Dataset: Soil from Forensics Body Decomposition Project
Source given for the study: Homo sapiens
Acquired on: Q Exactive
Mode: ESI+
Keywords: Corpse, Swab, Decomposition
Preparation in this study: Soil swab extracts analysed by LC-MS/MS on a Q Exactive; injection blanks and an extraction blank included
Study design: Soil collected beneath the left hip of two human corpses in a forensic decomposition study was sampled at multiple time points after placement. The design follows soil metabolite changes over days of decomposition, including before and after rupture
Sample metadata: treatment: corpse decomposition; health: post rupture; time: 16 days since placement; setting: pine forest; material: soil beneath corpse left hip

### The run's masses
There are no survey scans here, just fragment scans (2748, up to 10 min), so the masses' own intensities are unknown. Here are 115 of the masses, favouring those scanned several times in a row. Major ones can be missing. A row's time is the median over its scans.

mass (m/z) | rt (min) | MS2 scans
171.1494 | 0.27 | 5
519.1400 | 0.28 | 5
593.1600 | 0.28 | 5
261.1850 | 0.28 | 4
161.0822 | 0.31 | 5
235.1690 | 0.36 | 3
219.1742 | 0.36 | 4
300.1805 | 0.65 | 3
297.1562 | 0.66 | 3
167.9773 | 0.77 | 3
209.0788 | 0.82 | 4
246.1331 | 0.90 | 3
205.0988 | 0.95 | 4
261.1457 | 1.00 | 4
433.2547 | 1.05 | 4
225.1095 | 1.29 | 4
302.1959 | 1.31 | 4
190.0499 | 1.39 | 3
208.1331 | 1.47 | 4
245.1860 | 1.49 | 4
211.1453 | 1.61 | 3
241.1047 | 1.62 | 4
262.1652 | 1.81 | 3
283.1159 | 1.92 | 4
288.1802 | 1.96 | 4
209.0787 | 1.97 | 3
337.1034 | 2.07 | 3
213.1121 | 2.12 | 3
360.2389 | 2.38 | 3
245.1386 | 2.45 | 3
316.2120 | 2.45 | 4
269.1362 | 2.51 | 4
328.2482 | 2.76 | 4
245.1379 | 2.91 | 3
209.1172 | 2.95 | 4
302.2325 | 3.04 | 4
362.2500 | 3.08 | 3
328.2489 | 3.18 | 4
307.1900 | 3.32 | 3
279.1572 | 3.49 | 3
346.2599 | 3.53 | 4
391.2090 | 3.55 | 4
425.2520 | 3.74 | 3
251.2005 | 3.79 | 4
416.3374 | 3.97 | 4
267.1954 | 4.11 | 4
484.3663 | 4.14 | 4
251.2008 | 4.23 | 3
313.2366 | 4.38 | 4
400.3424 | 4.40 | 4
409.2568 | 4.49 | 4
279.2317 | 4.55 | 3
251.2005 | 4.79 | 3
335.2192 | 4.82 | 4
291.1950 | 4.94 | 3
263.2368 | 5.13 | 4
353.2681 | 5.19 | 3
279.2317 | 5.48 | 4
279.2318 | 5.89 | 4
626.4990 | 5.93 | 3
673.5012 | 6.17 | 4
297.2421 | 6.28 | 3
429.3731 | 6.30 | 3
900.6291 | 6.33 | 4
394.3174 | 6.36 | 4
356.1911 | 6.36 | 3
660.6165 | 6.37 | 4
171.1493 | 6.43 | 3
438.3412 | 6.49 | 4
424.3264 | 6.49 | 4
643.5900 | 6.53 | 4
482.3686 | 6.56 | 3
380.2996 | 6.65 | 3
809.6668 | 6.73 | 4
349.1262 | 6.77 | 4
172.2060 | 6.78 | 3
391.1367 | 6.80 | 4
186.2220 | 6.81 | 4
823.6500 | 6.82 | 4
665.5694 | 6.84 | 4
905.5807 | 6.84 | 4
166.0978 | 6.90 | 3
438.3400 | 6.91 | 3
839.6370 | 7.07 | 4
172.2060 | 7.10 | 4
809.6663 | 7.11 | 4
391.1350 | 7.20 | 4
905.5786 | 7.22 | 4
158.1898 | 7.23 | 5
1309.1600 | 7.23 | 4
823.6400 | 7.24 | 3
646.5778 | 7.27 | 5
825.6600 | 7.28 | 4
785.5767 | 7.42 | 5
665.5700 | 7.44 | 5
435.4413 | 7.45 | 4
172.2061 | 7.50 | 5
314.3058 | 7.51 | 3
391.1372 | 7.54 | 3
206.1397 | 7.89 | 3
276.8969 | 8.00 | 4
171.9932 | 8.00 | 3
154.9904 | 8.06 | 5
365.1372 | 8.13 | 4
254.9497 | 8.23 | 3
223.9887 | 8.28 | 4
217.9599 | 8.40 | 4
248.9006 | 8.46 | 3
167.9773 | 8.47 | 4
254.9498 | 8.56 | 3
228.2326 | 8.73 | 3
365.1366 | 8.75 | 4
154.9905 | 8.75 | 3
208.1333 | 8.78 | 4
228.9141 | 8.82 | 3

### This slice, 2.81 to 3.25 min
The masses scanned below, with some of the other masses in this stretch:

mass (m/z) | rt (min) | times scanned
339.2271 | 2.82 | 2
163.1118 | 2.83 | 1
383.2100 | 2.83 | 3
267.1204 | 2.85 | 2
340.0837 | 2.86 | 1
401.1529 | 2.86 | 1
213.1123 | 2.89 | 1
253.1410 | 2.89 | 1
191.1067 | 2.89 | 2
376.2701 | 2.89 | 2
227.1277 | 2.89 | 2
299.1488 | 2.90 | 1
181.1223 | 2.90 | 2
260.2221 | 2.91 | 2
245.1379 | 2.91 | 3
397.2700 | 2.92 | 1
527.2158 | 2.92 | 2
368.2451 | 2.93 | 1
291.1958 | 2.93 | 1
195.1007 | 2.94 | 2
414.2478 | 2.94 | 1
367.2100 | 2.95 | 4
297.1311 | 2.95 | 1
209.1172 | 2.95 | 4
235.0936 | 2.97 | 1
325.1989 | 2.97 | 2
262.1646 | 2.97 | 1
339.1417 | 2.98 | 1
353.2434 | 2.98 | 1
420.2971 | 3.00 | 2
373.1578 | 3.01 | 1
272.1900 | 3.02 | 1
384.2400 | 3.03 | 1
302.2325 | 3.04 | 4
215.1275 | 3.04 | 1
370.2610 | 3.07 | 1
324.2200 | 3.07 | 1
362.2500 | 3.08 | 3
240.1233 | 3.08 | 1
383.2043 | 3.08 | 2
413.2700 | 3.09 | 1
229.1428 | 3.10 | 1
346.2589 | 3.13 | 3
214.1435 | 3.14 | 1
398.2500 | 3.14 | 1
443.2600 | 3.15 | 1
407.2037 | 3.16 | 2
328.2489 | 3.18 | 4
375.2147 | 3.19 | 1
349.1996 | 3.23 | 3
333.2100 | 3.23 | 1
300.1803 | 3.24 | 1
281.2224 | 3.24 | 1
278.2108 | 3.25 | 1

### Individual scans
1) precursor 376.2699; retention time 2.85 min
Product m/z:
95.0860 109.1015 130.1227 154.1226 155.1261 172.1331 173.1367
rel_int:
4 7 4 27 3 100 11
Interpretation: Formula candidates: C19H38NO6+, score 0.54. If C19H38NO6+: assigned product ions: 172.1331 C9H18NO2+, 154.1226 C9H16NO+, 109.1015 C8H13+.

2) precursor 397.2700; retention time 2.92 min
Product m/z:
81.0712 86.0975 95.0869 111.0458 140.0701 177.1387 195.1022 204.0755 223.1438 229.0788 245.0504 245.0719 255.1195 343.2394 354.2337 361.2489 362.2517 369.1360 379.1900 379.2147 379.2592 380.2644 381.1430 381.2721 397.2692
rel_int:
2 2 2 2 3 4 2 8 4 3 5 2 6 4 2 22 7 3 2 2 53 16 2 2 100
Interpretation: Formula candidates: C21H37N2O5+, score 0.75. Top candidate: [M+H]+ of C21H36N2O5. If C21H37N2O5+: fragments: 379.2592 C21H35N2O4+, 361.2489 C21H33N2O3+, 343.2394 C21H31N2O2+, 223.1438 C12H19N2O2+, 177.1387 C11H17N2+, 140.0701 C7H10NO2+. Neutral losses: H2O to 379.2592, 2 H2O to 361.2489.

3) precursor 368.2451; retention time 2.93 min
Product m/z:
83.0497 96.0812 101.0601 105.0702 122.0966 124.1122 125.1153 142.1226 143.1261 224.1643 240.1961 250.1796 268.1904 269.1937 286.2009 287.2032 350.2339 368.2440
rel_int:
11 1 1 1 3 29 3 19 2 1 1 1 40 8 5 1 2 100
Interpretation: Best ion formula, uncertain: C20H34NO5+. Estimated probability 0.79.
Peak assignments: m/z 368.2440 C20H34NO5+ precursor; m/z 350.2339 C20H32NO4+ loss of H2O; m/z 286.2009 C15H28NO4+ loss of C5H6O; m/z 268.1904 C15H26NO3+ loss of C5H8O2; m/z 142.1226 C8H16NO+; m/z 124.1122 C8H14N+; m/z 122.0966 C8H12N+; m/z 83.0497 C5H7O+
Ranked candidates for C20H33NO5 [M+H]+: 0.19 CC=C(C)C(=O)OC(C)C(O)(C(=O)OCC1CCN2CCCC12)C(C)C; 0.81 other

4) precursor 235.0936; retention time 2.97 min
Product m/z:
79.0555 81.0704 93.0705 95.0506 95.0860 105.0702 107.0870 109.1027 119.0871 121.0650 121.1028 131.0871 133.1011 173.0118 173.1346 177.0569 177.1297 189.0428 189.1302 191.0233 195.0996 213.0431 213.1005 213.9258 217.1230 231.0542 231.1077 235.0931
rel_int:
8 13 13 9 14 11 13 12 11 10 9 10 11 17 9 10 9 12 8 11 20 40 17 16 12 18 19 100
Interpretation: Best ion formula, uncertain: C11H16NaO4+. This ion alone may not settle the call.

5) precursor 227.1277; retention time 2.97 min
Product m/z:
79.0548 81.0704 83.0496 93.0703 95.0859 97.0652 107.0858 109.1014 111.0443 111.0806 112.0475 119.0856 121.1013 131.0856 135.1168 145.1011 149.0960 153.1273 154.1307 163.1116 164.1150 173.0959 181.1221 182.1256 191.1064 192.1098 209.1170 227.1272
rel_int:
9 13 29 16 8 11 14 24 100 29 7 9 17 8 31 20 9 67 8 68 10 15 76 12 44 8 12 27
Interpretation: Composition C12H19O4+; not identified further. May be an in-source fragment. Estimated probability 1.00.
Peak assignments: m/z 227.1272 C12H19O4+ precursor; m/z 209.1170 C12H17O3+ loss of H2O; m/z 191.1064 C12H15O2+ loss of 2 H2O; m/z 181.1221 C11H17O2+ loss of CH2O2; m/z 173.0959 C12H13O+ loss of 3 H2O; m/z 163.1116 C11H15O+ loss of CH2O2 + H2O; m/z 153.1273 C10H17O+ loss of C2H2O3; m/z 149.0960 C10H13O+ loss of C2H6O3; m/z 145.1011 C11H13+; m/z 131.0856 C10H11+; m/z 119.0856 C9H11+ loss of C3H8O4; m/z 111.0806 C7H11O+ loss of C5H8O3; m/z 111.0443 C6H7O2+ loss of C6H12O2; m/z 109.1014 C8H13+ loss of C4H6O4; m/z 107.0858 C8H11+ loss of C4H8O4; m/z 97.0652 C6H9O+ loss of C6H10O3; m/z 95.0859 C7H11+ loss of C5H8O4; m/z 93.0703 C7H9+ loss of C5H10O4; m/z 83.0496 C5H7O+ loss of C7H12O3; m/z 81.0704 C6H9+ loss of C6H10O4; m/z 79.0548 C6H7+ loss of C6H12O4

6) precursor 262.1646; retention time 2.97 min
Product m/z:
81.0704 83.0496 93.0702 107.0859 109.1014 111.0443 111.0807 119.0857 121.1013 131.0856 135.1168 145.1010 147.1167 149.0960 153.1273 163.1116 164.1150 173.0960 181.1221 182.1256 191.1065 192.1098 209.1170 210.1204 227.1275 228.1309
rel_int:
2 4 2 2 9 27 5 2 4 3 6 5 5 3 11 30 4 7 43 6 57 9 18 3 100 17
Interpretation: Likely formula C12H20O5 ([M+NH4]+, ion C12H24NO5+). Estimated probability 0.99.
Peak assignments: m/z 227.1275 C12H19O4+ loss of H2O + NH3; m/z 209.1170 C12H17O3+ loss of 2 H2O + NH3; m/z 191.1065 C12H15O2+; m/z 181.1221 C11H17O2+; m/z 173.0960 C12H13O+; m/z 163.1116 C11H15O+; m/z 153.1273 C10H17O+ loss of C2H7NO4; m/z 147.1167 C11H15+; m/z 145.1010 C11H13+; m/z 111.0807 C7H11O+ loss of C5H13NO4; m/z 111.0443 C6H7O2+; m/z 109.1014 C8H13+ loss of C4H11NO5

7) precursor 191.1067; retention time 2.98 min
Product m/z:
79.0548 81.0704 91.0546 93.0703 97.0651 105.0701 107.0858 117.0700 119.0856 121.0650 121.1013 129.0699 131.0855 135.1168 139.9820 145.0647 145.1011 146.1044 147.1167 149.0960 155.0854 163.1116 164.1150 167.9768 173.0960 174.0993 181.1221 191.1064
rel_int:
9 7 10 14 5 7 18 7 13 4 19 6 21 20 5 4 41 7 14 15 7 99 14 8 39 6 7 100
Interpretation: Composition C12H15O2+; not identified further. Estimated probability 1.00.
Peak assignments: m/z 191.1064 C12H15O2+ precursor; m/z 173.0960 C12H13O+ loss of H2O; m/z 163.1116 C11H15O+ loss of CO; m/z 155.0854 C12H11+ loss of 2 H2O; m/z 149.0960 C10H13O+ loss of C2H2O; m/z 147.1167 C11H15+ loss of CO2; m/z 145.1011 C11H13+ loss of CH2O2; m/z 145.0647 C10H9O+ loss of C2H6O; m/z 131.0855 C10H11+ loss of C2H4O2; m/z 129.0699 C10H9+ loss of C2H6O2; m/z 121.0650 C8H9O+ loss of C4H6O; m/z 119.0856 C9H11+ loss of C3H4O2; m/z 117.0700 C9H9+ loss of C3H6O2; m/z 107.0858 C8H11+ loss of C4H4O2; m/z 105.0701 C8H9+ loss of C4H6O2; m/z 97.0651 C6H9O+ loss of C6H6O; m/z 93.0703 C7H9+ loss of C5H6O2; m/z 91.0546 C7H7+ loss of C5H8O2; m/z 81.0704 C6H9+ loss of C6H6O2; m/z 79.0548 C6H7+ loss of C6H8O2

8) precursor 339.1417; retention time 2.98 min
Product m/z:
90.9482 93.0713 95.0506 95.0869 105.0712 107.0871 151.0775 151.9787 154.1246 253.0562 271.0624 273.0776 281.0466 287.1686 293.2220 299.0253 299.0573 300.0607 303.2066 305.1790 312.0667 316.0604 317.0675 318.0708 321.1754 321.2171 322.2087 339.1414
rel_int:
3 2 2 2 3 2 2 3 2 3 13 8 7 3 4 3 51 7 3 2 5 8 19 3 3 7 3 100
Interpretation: Best ion formula, uncertain: C15H24NaO7+. The call may need more than this one scan.

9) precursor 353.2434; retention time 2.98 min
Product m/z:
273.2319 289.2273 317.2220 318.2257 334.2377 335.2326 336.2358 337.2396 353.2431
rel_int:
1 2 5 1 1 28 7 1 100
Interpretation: Likely formula C19H32N2O4 ([M+H]+, ion C19H33N2O4+). Estimated probability 0.96. Likely class: Fatty Acyls.
Peak assignments: m/z 353.2431 C19H33N2O4+ precursor; m/z 335.2326 C19H31N2O3+ loss of H2O; m/z 317.2220 C19H29N2O2+ loss of 2 H2O; m/z 289.2273 C18H29N2O+ loss of CH2O2 + H2O

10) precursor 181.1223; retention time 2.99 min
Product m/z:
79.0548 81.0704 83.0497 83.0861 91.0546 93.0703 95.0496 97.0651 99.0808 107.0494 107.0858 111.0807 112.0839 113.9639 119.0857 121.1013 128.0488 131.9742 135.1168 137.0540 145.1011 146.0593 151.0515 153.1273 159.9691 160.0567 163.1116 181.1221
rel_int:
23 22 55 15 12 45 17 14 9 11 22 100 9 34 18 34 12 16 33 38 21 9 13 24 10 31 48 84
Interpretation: Composition C11H17O2+; not identified further. Estimated probability 1.00.
Peak assignments: m/z 181.1221 C11H17O2+ precursor; m/z 163.1116 C11H15O+ loss of H2O; m/z 153.1273 C10H17O+ loss of CO; m/z 145.1011 C11H13+ loss of 2 H2O; m/z 119.0857 C9H11+ loss of C2H6O2; m/z 111.0807 C7H11O+ loss of C4H6O; m/z 107.0858 C8H11+ loss of C3H6O2; m/z 107.0494 C7H7O+ loss of C4H10O; m/z 99.0808 C6H11O+ loss of C5H6O; m/z 97.0651 C6H9O+ loss of C5H8O; m/z 95.0496 C6H7O+ loss of C5H10O; m/z 93.0703 C7H9+ loss of C4H8O2; m/z 91.0546 C7H7+ loss of C4H10O2; m/z 83.0861 C6H11+ loss of C5H6O2; m/z 83.0497 C5H7O+ loss of C6H10O; m/z 81.0704 C6H9+ loss of C5H8O2; m/z 79.0548 C6H7+ loss of C5H10O2

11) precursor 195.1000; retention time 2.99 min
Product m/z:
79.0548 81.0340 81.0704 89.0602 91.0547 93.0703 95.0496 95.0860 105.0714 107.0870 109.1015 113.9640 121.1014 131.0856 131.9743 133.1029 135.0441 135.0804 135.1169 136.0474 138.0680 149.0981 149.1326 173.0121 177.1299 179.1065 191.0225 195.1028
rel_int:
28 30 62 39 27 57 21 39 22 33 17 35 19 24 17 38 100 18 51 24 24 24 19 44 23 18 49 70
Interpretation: Neutral losses: C2H4O2 to 135.0804. Low-mass fragments fit 135.0804 C9H11O+, 131.0856 C10H11+, 109.1015 C8H13+, 95.0860 C7H11+, 89.0602 C4H9O2+, 81.0704 C6H9+. Possible markers: 89.0602 (polyethylene glycol unit).

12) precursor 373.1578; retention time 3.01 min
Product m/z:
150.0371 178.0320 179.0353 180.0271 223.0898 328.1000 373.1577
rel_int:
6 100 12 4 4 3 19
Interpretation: C20H24N2O3S, seen as [M+H]+. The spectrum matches Desacetyldiltiazem, COc1ccc(C2Sc3ccccc3N(CCN(C)C)C(=O)C2O)cc1 (MSI level 2).
Peak assignments: m/z 373.1577 C20H25N2O3S+ precursor; m/z 328.1000 C18H18NO3S+ loss of C2H7N; m/z 223.0898 C11H15N2OS+ loss of C9H10O2; m/z 178.0320 C9H8NOS+ loss of C11H17NO2; m/z 150.0371 C8H8NS+

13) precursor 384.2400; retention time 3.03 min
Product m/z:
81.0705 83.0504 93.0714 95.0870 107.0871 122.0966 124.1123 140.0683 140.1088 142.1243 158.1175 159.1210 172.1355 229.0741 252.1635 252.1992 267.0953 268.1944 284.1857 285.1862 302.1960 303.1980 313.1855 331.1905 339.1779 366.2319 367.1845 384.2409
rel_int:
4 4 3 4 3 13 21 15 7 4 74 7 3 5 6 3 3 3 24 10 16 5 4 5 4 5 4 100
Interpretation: Low-mass fragments fit 158.1175 C8H16NO2+, 124.1123 C8H14N+, 122.0966 C8H12N+.

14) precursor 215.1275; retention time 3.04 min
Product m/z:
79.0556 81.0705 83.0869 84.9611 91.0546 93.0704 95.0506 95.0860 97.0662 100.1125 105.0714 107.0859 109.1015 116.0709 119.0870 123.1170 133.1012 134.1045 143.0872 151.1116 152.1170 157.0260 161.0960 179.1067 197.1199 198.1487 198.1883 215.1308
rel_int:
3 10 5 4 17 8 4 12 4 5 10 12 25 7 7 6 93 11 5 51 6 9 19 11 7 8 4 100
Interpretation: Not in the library, but it fragments like Dodecanedioic acid (O=C(O)CCCCCCCCCCC(=O)O) offset by -16.0313 = -CH4. Formula C11H18O4, [M+H]+. The scaffold is a hypothesis.
Peak assignments: m/z 179.1067 C11H15O2+ loss of 2 H2O; m/z 161.0960 C11H13O+ loss of 3 H2O; m/z 151.1116 C10H15O+ loss of CH2O2 + H2O; m/z 123.1170 C9H15+ loss of C2H4O4; m/z 109.1015 C8H13+ loss of C3H6O4; m/z 107.0859 C8H11+ loss of C3H8O4; m/z 95.0860 C7H11+ loss of C4H8O4; m/z 93.0704 C7H9+ loss of C4H10O4; m/z 91.0546 C7H7+; m/z 81.0705 C6H9+ loss of C5H10O4

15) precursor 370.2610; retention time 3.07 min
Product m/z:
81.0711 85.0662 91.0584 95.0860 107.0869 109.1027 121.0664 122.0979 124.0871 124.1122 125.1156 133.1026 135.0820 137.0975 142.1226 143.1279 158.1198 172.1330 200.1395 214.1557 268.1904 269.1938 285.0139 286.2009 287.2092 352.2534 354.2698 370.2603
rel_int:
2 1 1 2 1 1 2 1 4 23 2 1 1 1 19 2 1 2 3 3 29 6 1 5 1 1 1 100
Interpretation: Best ion formula, uncertain: C20H36NO5+. Estimated probability 0.79.
Peak assignments: m/z 370.2603 C20H36NO5+ precursor; m/z 286.2009 C15H28NO4+ loss of C5H8O; m/z 268.1904 C15H26NO3+ loss of C5H10O2; m/z 172.1330 C9H18NO2+ loss of C11H18O3; m/z 142.1226 C8H16NO+; m/z 124.1122 C8H14N+; m/z 95.0860 C7H11+

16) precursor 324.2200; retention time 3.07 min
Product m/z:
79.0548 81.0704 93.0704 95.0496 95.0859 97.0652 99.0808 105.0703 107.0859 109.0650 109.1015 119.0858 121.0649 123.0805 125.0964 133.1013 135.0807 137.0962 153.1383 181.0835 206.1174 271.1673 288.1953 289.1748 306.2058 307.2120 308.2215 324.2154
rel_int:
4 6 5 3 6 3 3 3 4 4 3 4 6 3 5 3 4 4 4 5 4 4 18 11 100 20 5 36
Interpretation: Low-mass fragments fit 121.0649 C8H9O+, 95.0859 C7H11+, 81.0704 C6H9+.

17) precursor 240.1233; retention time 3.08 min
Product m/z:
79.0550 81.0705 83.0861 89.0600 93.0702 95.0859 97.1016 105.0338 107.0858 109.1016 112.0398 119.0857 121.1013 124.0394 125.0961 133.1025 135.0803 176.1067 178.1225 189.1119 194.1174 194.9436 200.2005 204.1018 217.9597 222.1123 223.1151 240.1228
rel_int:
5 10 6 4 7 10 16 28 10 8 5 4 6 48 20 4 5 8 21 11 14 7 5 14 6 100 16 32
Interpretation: Likely formula C12H17NO4 ([M+H]+, ion C12H18NO4+). Estimated probability 0.92.
Peak assignments: m/z 240.1228 C12H18NO4+ precursor; m/z 222.1123 C12H16NO3+ loss of H2O; m/z 204.1018 C12H14NO2+ loss of 2 H2O; m/z 194.1174 C11H16NO2+ loss of CH2O2; m/z 178.1225 C11H16NO+ loss of CH2O3; m/z 176.1067 C11H14NO+ loss of CH2O2 + H2O; m/z 135.0803 C9H11O+ loss of C3H7NO3; m/z 125.0961 C8H13O+ loss of C4H5NO3; m/z 124.0394 C6H6NO2+ loss of C6H12O2; m/z 119.0857 C9H11+ loss of C3H7NO4; m/z 112.0398 C5H6NO2+ loss of C7H12O2; m/z 109.1016 C8H13+ loss of C4H5NO4; m/z 107.0858 C8H11+ loss of C4H7NO4; m/z 105.0338 C7H5O+ loss of C5H13NO3; m/z 97.1016 C7H13+ loss of C5H5NO4; m/z 95.0859 C7H11+ loss of C5H7NO4; m/z 93.0702 C7H9+ loss of C5H9NO4; m/z 89.0600 C4H9O2+ loss of C8H9NO2; m/z 83.0861 C6H11+ loss of C6H7NO4; m/z 81.0705 C6H9+ loss of C6H9NO4; m/z 79.0550 C6H7+ loss of C6H11NO4
Ranked candidates for C12H17NO4 [M+H]+: 0.18 8-(2,5-dioxopyrrol-1-yl)octanoic acid, O=C(O)CCCCCCCN1C(=O)C=CC1=O; 0.04 7-(furan-2-carbonylamino)heptanoic acid, O=C(O)CCCCCCNC(=O)c1ccco1; 0.03 O=C(O)CCCCCCCC(=O)c1ncco1 (in silico); 0.75 other

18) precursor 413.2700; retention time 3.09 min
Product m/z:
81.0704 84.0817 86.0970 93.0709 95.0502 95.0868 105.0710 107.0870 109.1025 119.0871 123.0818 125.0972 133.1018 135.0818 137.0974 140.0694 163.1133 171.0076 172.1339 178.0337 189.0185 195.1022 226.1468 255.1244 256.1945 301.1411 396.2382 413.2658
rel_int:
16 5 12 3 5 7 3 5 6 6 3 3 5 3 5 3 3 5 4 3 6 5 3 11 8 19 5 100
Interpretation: Low-mass fragments fit 172.1339 C9H18NO2+, 86.0970 C5H12N+, 81.0704 C6H9+. Possible markers: 86.0970 (leucine or isoleucine immonium).

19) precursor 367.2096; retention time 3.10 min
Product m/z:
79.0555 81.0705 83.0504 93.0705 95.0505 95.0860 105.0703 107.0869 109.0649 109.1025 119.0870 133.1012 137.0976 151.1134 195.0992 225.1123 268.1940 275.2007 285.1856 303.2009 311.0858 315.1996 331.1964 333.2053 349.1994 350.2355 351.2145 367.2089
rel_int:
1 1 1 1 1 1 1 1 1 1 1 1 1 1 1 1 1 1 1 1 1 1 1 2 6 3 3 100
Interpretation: Neutral losses: H2O to 349.1994. Low-mass fragments fit 109.0649 C7H9O+, 105.0703 C8H9+, 95.0860 C7H11+, 93.0705 C7H9+, 81.0705 C6H9+.

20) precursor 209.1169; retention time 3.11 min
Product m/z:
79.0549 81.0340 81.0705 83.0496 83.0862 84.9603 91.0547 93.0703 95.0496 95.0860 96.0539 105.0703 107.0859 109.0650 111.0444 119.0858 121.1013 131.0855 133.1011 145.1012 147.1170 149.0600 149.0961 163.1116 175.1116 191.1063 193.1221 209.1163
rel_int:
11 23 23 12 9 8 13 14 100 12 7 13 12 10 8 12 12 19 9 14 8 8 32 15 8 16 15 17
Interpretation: Elutes with scan 6, and together they fit one molecule, C12H20O5, as [M+NH4]+ there and [M+H-2H2O]+ here. The ion is then C12H17O3+.
Peak assignments: m/z 209.1163 C12H17O3+ precursor; m/z 191.1063 C12H15O2+ loss of H2O; m/z 163.1116 C11H15O+ loss of CH2O2; m/z 149.0961 C10H13O+ loss of C2H4O2; m/z 149.0600 C9H9O2+ loss of C3H8O; m/z 147.1170 C11H15+ loss of CH2O3; m/z 145.1012 C11H13+ loss of CH2O2 + H2O; m/z 131.0855 C10H11+ loss of C2H6O3; m/z 119.0858 C9H11+ loss of C3H6O3; m/z 111.0444 C6H7O2+ loss of C6H10O; m/z 109.0650 C7H9O+ loss of C5H8O2; m/z 107.0859 C8H11+ loss of C4H6O3; m/z 105.0703 C8H9+ loss of C4H8O3; m/z 95.0860 C7H11+ loss of C5H6O3; m/z 95.0496 C6H7O+ loss of C6H10O2; m/z 93.0703 C7H9+ loss of C5H8O3; m/z 91.0547 C7H7+ loss of C5H10O3; m/z 83.0862 C6H11+ loss of C6H6O3; m/z 83.0496 C5H7O+ loss of C7H10O2; m/z 81.0705 C6H9+ loss of C6H8O3; m/z 81.0340 C5H5O+ loss of C7H12O2; m/z 79.0549 C6H7+ loss of C6H10O3

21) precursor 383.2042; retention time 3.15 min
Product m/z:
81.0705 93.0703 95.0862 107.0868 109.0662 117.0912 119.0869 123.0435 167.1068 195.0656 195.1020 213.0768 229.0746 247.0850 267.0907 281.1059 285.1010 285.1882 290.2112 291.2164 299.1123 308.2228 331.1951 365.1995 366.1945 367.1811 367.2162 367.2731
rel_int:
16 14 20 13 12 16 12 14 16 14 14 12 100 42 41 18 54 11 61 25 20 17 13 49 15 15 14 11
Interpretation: Low-mass fragments fit 117.0912 C6H13O2+, 95.0862 C7H11+, 93.0703 C7H9+, 81.0705 C6H9+.

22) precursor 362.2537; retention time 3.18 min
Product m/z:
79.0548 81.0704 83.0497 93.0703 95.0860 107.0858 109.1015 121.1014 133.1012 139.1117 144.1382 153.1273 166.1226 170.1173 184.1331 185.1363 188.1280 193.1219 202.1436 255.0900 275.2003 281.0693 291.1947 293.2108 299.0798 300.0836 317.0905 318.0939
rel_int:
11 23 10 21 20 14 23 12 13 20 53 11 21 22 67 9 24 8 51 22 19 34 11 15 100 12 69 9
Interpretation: Best ion formula, uncertain: C18H36NO6+. This ion alone may not settle the call. Estimated probability 0.61.
Peak assignments: m/z 202.1436 C10H20NO3+ loss of C8H16O3; m/z 193.1219 C12H17O2+; m/z 188.1280 C9H18NO3+ loss of C9H18O3; m/z 184.1331 C10H18NO2+ loss of C8H18O4; m/z 170.1173 C9H16NO2+ loss of C9H20O4; m/z 166.1226 C10H16NO+; m/z 153.1273 C10H17O+; m/z 144.1382 C8H18NO+; m/z 139.1117 C9H15O+; m/z 109.1015 C8H13+; m/z 107.0858 C8H11+; m/z 95.0860 C7H11+; m/z 93.0703 C7H9+; m/z 83.0497 C5H7O+; m/z 81.0704 C6H9+; m/z 79.0548 C6H7+

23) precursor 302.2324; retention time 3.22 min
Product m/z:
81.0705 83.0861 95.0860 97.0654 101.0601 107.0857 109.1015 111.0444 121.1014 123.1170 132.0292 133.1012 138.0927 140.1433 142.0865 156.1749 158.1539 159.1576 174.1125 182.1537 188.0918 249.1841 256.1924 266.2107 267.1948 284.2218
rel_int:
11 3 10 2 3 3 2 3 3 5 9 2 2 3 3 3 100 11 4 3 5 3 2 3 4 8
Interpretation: Likely formula C16H31NO4 ([M+H]+, ion C16H32NO4+). Estimated probability 0.82.
Peak assignments: m/z 284.2218 C16H30NO3+ loss of H2O; m/z 188.0918 C8H14NO4+ loss of C8H18; m/z 158.1539 C9H20NO+ loss of C7H12O3; m/z 132.0292 C4H6NO4+ loss of C12H26; m/z 123.1170 C9H15+ loss of C7H17NO4; m/z 95.0860 C7H11+; m/z 81.0705 C6H9+

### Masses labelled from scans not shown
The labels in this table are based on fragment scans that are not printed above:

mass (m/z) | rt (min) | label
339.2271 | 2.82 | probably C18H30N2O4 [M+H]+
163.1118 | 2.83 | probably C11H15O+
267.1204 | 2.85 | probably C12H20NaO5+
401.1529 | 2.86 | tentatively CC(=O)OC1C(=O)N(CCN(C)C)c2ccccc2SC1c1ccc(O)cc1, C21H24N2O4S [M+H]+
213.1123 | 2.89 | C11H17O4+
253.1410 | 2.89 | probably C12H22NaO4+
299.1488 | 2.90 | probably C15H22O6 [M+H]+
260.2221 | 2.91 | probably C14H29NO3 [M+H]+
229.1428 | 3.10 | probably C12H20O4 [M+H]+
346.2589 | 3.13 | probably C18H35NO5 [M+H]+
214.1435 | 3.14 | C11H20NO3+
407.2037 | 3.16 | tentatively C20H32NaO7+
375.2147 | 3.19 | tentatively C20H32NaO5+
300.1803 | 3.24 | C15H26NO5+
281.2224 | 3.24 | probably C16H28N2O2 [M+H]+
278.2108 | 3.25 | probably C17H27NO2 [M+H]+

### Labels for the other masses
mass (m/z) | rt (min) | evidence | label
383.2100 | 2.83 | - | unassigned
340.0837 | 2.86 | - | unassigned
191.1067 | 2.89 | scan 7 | C12H15O2+
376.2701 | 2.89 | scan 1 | unassigned
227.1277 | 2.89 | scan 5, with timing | probably [M+H-H2O]+ of the molecule that gives 262.1646 (C12H20O5)
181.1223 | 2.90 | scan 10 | C11H17O2+
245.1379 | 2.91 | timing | probably [M+H]+ of the molecule that gives 262.1646 (C12H20O5)
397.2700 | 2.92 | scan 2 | unassigned
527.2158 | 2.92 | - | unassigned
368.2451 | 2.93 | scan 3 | tentatively C20H34NO5+
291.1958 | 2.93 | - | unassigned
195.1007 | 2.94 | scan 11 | unassigned
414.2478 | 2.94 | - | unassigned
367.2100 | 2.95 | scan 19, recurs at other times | unassigned (perhaps background, or a peak's tail)
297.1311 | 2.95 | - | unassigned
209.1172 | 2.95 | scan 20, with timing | probably [M+H-2H2O]+ of the molecule that gives 262.1646 (C12H20O5)
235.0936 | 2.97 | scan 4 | tentatively C11H16NaO4+
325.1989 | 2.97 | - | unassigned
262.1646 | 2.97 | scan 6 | probably C12H20O5 [M+NH4]+
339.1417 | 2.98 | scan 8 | tentatively C15H24NaO7+
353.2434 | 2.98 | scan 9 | probably C19H32N2O4 [M+H]+
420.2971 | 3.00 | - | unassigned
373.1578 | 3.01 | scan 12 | putatively Desacetyldiltiazem, C20H24N2O3S [M+H]+
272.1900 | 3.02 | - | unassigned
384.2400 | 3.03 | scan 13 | unassigned
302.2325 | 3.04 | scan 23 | probably C16H31NO4 [M+H]+
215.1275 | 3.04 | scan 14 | probably C11H18O4 [M+H]+
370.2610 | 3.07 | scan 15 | tentatively C20H36NO5+
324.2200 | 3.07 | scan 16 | unassigned
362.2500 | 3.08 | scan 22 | tentatively C18H36NO6+
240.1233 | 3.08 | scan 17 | probably C12H17NO4 [M+H]+
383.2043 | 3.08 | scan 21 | unassigned
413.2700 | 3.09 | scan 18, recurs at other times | unassigned (perhaps background, or a peak's tail)
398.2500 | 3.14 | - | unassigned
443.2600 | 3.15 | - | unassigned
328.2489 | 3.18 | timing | probably [M+H-H2O]+ of the molecule that gives 346.2589 (C18H35NO5)
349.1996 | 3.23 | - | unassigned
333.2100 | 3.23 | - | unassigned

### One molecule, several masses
- At 2.97 min, 4 masses probably come from one molecule, C12H20O5: 262.1646 [M+NH4]+, 245.1379 [M+H]+, 227.1277 [M+H-H2O]+ and 209.1172 [M+H-2H2O]+.
- At 3.13 min, 2 masses probably come from one molecule, C18H35NO5: 346.2589 [M+H]+ and 328.2489 [M+H-H2O]+.